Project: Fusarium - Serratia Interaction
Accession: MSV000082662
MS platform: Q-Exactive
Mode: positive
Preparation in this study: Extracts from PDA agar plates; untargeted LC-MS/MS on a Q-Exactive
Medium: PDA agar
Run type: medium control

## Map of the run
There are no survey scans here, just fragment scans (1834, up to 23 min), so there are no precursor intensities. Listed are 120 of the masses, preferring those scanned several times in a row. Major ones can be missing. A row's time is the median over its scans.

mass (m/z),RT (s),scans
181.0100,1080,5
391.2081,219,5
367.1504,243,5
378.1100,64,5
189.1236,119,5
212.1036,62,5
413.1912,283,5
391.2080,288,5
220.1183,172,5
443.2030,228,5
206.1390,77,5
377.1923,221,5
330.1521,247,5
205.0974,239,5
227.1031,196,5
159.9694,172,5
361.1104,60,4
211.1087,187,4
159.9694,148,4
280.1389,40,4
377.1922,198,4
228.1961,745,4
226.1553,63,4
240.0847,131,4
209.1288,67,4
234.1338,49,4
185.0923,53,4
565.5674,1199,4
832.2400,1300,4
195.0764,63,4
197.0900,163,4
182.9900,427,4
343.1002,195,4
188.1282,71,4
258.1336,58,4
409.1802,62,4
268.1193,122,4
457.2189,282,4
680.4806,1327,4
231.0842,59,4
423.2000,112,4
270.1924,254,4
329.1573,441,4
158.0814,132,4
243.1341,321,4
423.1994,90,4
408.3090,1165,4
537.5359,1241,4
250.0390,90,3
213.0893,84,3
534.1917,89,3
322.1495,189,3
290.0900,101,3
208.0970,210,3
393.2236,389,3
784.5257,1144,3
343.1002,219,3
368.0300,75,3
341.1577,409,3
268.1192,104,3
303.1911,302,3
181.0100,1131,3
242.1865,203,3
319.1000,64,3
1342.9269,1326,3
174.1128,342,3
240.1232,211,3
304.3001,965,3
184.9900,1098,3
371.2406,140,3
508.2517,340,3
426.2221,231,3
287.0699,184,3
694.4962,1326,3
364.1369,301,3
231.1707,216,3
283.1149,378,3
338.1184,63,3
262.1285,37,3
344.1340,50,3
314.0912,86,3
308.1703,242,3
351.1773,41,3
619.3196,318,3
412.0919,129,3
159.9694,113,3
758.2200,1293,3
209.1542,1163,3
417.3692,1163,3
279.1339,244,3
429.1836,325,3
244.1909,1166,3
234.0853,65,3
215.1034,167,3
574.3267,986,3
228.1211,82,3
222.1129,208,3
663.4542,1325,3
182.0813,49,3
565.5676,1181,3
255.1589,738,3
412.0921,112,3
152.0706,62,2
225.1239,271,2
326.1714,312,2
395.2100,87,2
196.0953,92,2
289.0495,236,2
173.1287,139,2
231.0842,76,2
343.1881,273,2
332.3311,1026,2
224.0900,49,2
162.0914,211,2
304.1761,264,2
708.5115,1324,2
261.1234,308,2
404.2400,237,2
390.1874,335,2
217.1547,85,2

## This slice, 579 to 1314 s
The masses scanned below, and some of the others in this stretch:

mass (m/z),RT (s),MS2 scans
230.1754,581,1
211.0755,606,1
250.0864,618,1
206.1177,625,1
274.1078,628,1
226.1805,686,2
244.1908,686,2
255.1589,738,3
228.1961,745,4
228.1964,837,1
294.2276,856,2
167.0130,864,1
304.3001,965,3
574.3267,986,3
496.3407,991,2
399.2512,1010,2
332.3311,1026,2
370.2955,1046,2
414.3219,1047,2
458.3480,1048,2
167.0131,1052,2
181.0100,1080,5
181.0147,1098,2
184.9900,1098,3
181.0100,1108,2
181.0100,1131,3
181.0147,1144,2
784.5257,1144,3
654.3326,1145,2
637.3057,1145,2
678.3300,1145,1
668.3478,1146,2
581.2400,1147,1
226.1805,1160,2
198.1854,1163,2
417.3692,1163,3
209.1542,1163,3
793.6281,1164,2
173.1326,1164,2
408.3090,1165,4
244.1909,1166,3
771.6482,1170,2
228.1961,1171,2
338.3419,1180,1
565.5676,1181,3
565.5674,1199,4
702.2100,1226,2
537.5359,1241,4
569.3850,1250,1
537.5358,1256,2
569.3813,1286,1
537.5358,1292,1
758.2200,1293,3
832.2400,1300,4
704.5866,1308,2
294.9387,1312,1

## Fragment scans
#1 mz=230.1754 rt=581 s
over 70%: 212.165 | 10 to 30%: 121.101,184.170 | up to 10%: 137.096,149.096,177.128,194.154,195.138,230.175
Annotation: Ion C12H24NO3+, likely [M+H]+ of C12H23NO3; structure open. Likely class: Fatty Acyls.
Ranked candidates for C12H23NO3 [M+H]+:
- 10-(dimethylamino)-10-oxodecanoic acid, CN(C)C(=O)CCCCCCCCC(=O)O (in silico), p=0.20
- none of these, p=0.80
Assigned peaks:
- 230.175 = C12H24NO3+ precursor
- 212.165 = C12H22NO2+ (loss of H2O)
- 195.138 = C12H19O2+ (loss of H2O + NH3)
- 184.170 = C11H22NO+ (loss of CH2O2)
- 121.101 = C9H13+

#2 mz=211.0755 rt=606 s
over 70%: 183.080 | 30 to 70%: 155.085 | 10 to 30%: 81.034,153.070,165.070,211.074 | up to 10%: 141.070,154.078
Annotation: Composition C14H11O2+; not identified further.
Assigned peaks:
- 211.074 = C14H11O2+ precursor
- 183.080 = C13H11O+ (loss of CO)
- 165.070 = C13H9+ (loss of CH2O2)
- 155.085 = C12H11+ (loss of C2O2)
- 153.070 = C12H9+ (loss of C2H2O2)
- 81.034 = C5H5O+

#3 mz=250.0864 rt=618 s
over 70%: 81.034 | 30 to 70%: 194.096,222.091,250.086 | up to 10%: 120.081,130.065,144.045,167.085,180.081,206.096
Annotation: Composition C16H12NO2+; not identified further.
Assigned peaks:
- 250.086 = C16H12NO2+ precursor
- 222.091 = C15H12NO+ (loss of CO)
- 194.096 = C14H12N+ (loss of C2O2)
- 180.081 = C13H10N+ (loss of C3H2O2)
- 167.085 = C13H11+ (loss of C3HNO2)
- 144.045 = C9H6NO+
- 130.065 = C9H8N+
- 81.034 = C5H5O+

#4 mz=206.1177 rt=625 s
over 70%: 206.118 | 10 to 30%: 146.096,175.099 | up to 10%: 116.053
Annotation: Composition C12H16NO2+; not identified further.
Assigned peaks:
- 206.118 = C12H16NO2+ precursor
- 175.099 = C11H13NO+•
- 146.096 = C10H12N+ (loss of C2H4O2)

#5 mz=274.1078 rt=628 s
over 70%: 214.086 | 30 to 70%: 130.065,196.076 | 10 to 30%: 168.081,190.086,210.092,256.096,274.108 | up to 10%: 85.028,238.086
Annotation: Ion C15H16NO4+, likely [M+H]+ of C15H15NO4; structure open. Likely class: Indoles and derivatives.
Assigned peaks:
- 274.108 = C15H16NO4+ precursor
- 238.086 = C15H12NO2+ (loss of 2 H2O)
- 214.086 = C13H12NO2+ (loss of C2H4O2)
- 210.092 = C14H12NO+ (loss of CH2O2 + H2O)
- 196.076 = C13H10NO+ (loss of C2H6O3)
- 190.086 = C11H12NO2+ (loss of C4H4O2)
- 168.081 = C12H10N+
- 130.065 = C9H8N+
- 85.028 = C4H5O2+

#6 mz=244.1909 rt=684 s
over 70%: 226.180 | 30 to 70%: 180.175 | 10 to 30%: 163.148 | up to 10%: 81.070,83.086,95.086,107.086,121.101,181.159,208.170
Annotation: Ion C13H26NO3+, likely [M+H]+ of C13H25NO3; structure open. Likely class: Fatty Acyls.
Ranked candidates for C13H25NO3 [M+H]+:
- 13-amino-13-oxotridecanoic acid, NC(=O)CCCCCCCCCCCC(=O)O (in silico), p=0.21
- none of these, p=0.79
Assigned peaks:
- 226.180 = C13H24NO2+ (loss of H2O)
- 208.170 = C13H22NO+ (loss of 2 H2O)
- 181.159 = C12H21O+ (loss of CH5NO2)
- 180.175 = C12H22N+ (loss of CH2O2 + H2O)
- 163.148 = C12H19+
- 121.101 = C9H13+
- 107.086 = C8H11+
- 95.086 = C7H11+
- 83.086 = C6H11+
- 81.070 = C6H9+

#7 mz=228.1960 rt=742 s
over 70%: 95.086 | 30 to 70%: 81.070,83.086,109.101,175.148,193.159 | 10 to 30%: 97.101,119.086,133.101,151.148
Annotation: Composition C13H26NO2+; not identified further. Likely class: Fatty Acyls.
Assigned peaks:
- 193.159 = C13H21O+ (loss of H2O + NH3)
- 175.148 = C13H19+ (loss of 2 H2O + NH3)
- 151.148 = C11H19+ (loss of C2H7NO2)
- 133.101 = C10H13+
- 119.086 = C9H11+
- 109.101 = C8H13+
- 97.101 = C7H13+
- 95.086 = C7H11+
- 83.086 = C6H11+
- 81.070 = C6H9+

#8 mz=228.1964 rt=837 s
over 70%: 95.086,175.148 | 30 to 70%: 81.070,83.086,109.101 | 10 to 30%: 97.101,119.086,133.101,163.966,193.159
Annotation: Composition C13H26NO2+; not identified further. Likely class: Fatty Acyls.
Assigned peaks:
- 193.159 = C13H21O+ (loss of H2O + NH3)
- 175.148 = C13H19+ (loss of 2 H2O + NH3)
- 133.101 = C10H13+
- 119.086 = C9H11+
- 109.101 = C8H13+
- 97.101 = C7H13+
- 95.086 = C7H11+
- 83.086 = C6H11+
- 81.070 = C6H9+

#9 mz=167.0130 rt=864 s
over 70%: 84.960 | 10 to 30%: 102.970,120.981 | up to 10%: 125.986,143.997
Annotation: Reads as inorganic or metal-containing ion.

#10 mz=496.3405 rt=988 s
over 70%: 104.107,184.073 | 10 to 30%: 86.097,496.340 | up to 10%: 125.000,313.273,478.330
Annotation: [M+H]+ of LPC 16:0, C24H50NO7P (rule-based lipid annotation). The spectrum gives chain length, not branching or attachment site.
Assigned peaks:
- 496.340 = C24H51NO7P+ precursor
- 478.330 = C24H49NO6P+ (loss of H2O)
- 184.073 = C5H15NO4P+
- 125.000 = C2H6O4P+
- 104.107 = C5H14NO+
- 86.097 = C5H12N+

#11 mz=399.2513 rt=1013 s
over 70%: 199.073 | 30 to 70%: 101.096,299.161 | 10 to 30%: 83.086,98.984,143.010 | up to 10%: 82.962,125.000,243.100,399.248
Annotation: Tri(butoxyethyl)phosphate, C18H39O7P, [M+H]+, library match (level 2). SMILES CCCCOCCOP(=O)(OCCOCCCC)OCCOCCCC. Compound class: Organic acids and derivatives / Organic phosphoric acids and derivatives.
Assigned peaks:
- 399.248 = C18H40O7P+ precursor
- 299.161 = C12H28O6P+ (*OP(=O)(OCCOCCCC)OCCOCCCC)
- 243.100 = C8H20O6P+
- 199.073 = C6H16O5P+
- 143.010 = C2H8O5P+
- 125.000 = C2H6O4P+
- 101.096 = C6H13O+ (*CCOCCCC)
- 98.984 = H4O4P+
- 83.086 = C6H11+

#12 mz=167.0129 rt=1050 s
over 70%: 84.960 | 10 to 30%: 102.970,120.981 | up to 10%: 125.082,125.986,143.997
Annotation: Reads as inorganic or metal-containing ion.

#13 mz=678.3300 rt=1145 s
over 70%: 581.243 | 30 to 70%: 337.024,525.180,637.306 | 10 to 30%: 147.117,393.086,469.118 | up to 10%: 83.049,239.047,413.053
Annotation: By mass alone: 147.117 C11H15+, 83.049 C5H7O+. No confident formula. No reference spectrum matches.

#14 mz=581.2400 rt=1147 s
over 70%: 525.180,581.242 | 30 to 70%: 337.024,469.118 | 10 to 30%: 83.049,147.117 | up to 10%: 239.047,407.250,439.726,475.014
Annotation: By mass alone: 147.117 C11H15+, 83.049 C5H7O+. No confident formula. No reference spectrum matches.

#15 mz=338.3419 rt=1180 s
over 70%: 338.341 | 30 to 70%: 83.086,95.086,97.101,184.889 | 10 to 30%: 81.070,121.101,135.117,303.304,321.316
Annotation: A weak lead: FA 22:1 amide, C22H43NO, [M+H]+.
Assigned peaks:
- 338.341 = C22H44NO+ precursor
- 321.316 = C22H41O+ (loss of NH3)
- 303.304 = C22H39+ (loss of H2O + NH3)
- 135.117 = C10H15+
- 121.101 = C9H13+
- 97.101 = C7H13+
- 95.086 = C7H11+
- 83.086 = C6H11+
- 81.070 = C6H9+

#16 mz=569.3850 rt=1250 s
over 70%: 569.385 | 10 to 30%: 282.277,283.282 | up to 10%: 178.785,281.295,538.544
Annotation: Best ion formula, uncertain: C30H58NaO6S+. This ion alone may not settle the call.

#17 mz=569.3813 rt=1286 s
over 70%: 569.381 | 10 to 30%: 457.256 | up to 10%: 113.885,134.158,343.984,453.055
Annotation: Composition C33H54NaO6+; not identified further. This ion alone may not settle the call.

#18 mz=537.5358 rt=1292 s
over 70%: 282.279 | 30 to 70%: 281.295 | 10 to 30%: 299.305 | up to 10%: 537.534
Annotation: Tentatively N-[2-(hexadecanoylamino)ethyl]hexadecanamide, CCCCCCCCCCCCCCCC(=O)NCCNC(=O)CCCCCCCCCCCCCCC or a related isomer (C34H68N2O2, [M+H]+). Likely class: Fatty Acyls.
Assigned peaks:
- 537.534 = C34H69N2O2+ precursor
- 299.305 = C18H39N2O+
- 282.279 = C18H36NO+
- 281.295 = C18H37N2+

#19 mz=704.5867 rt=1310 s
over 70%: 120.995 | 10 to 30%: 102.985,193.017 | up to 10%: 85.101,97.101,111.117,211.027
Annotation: By mass alone: 85.101 C6H13+. Tentative formulas, best first: C40H82NO6S+, score 0.17. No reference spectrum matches.

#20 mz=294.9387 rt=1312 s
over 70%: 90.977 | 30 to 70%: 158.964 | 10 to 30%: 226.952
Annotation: Reads as salt cluster ion.

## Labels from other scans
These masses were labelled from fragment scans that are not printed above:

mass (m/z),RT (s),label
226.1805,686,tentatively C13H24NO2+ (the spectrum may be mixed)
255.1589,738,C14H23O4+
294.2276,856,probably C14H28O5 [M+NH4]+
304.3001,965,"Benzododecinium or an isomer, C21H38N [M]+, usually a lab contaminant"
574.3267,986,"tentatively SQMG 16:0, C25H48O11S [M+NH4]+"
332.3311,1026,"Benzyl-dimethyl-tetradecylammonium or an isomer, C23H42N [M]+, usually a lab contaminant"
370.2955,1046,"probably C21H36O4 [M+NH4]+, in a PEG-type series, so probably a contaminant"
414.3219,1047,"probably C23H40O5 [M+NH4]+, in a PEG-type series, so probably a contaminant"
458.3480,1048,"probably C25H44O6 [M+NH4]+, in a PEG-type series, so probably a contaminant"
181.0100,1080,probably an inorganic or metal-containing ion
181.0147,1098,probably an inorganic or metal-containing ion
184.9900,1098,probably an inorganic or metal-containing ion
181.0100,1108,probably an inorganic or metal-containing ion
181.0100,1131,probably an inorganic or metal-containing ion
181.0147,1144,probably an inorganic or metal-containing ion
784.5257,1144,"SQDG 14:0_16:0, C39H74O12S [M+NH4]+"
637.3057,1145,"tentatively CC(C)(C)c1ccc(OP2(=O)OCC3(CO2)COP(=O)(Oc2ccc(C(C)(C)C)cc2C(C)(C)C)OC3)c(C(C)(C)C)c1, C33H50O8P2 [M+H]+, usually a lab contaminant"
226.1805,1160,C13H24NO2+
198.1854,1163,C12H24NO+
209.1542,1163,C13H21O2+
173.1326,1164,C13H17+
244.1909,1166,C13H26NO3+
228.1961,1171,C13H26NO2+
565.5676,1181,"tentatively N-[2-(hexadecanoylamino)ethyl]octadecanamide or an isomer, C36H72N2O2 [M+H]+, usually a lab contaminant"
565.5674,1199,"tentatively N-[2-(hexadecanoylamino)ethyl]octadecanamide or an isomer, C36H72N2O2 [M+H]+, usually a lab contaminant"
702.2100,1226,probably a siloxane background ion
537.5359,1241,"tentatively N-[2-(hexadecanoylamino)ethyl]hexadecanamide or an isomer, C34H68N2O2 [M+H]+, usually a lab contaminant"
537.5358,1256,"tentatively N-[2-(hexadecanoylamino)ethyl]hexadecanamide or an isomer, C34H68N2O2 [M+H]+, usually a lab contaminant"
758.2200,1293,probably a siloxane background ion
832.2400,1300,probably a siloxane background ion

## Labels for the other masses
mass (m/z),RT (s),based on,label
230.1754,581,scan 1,probably C12H23NO3 [M+H]+
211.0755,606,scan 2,C14H11O2+
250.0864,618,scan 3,C16H12NO2+
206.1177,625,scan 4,C12H16NO2+
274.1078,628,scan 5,probably C15H15NO4 [M+H]+
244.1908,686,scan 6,probably C13H25NO3 [M+H]+
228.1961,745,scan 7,C13H26NO2+
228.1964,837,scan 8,C13H26NO2+
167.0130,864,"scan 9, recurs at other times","probably an inorganic or metal-containing ion (perhaps background, or a peak's tail)"
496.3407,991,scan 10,"LPC 16:0, C24H50NO7P [M+H]+"
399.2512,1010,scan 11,"putatively Tri(butoxyethyl)phosphate, C18H39O7P [M+H]+, usually a lab contaminant"
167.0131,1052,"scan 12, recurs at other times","probably an inorganic or metal-containing ion (perhaps background, or a peak's tail)"
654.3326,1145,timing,"probably [M+NH4]+ of the molecule that gives 637.3057 (C33H50O8P2), usually a lab contaminant"
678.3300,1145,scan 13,not assigned
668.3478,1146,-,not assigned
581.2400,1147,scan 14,not assigned
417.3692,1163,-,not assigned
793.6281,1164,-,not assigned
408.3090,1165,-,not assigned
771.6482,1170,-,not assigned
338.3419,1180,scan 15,"tentatively FA 22:1 amide, C22H43NO [M+H]+, usually a lab contaminant"
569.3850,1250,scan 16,tentatively C30H58NaO6S+
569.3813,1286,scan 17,probably C33H54NaO6+
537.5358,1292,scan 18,"tentatively N-[2-(hexadecanoylamino)ethyl]hexadecanamide or an isomer, C34H68N2O2 [M+H]+, usually a lab contaminant"
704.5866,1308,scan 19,not assigned
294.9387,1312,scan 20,probably a salt cluster ion

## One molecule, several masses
- At 1145 s, 2 masses probably come from one molecule, tentatively CC(C)(C)c1ccc(OP2(=O)OCC3(CO2)COP(=O)(Oc2ccc(C(C)(C)C)cc2C(C)(C)C)OC3)c(C(C)(C)C)c1 (C33H50O8P2), usually a lab contaminant: 637.3057 [M+H]+ and 654.3326 [M+NH4]+.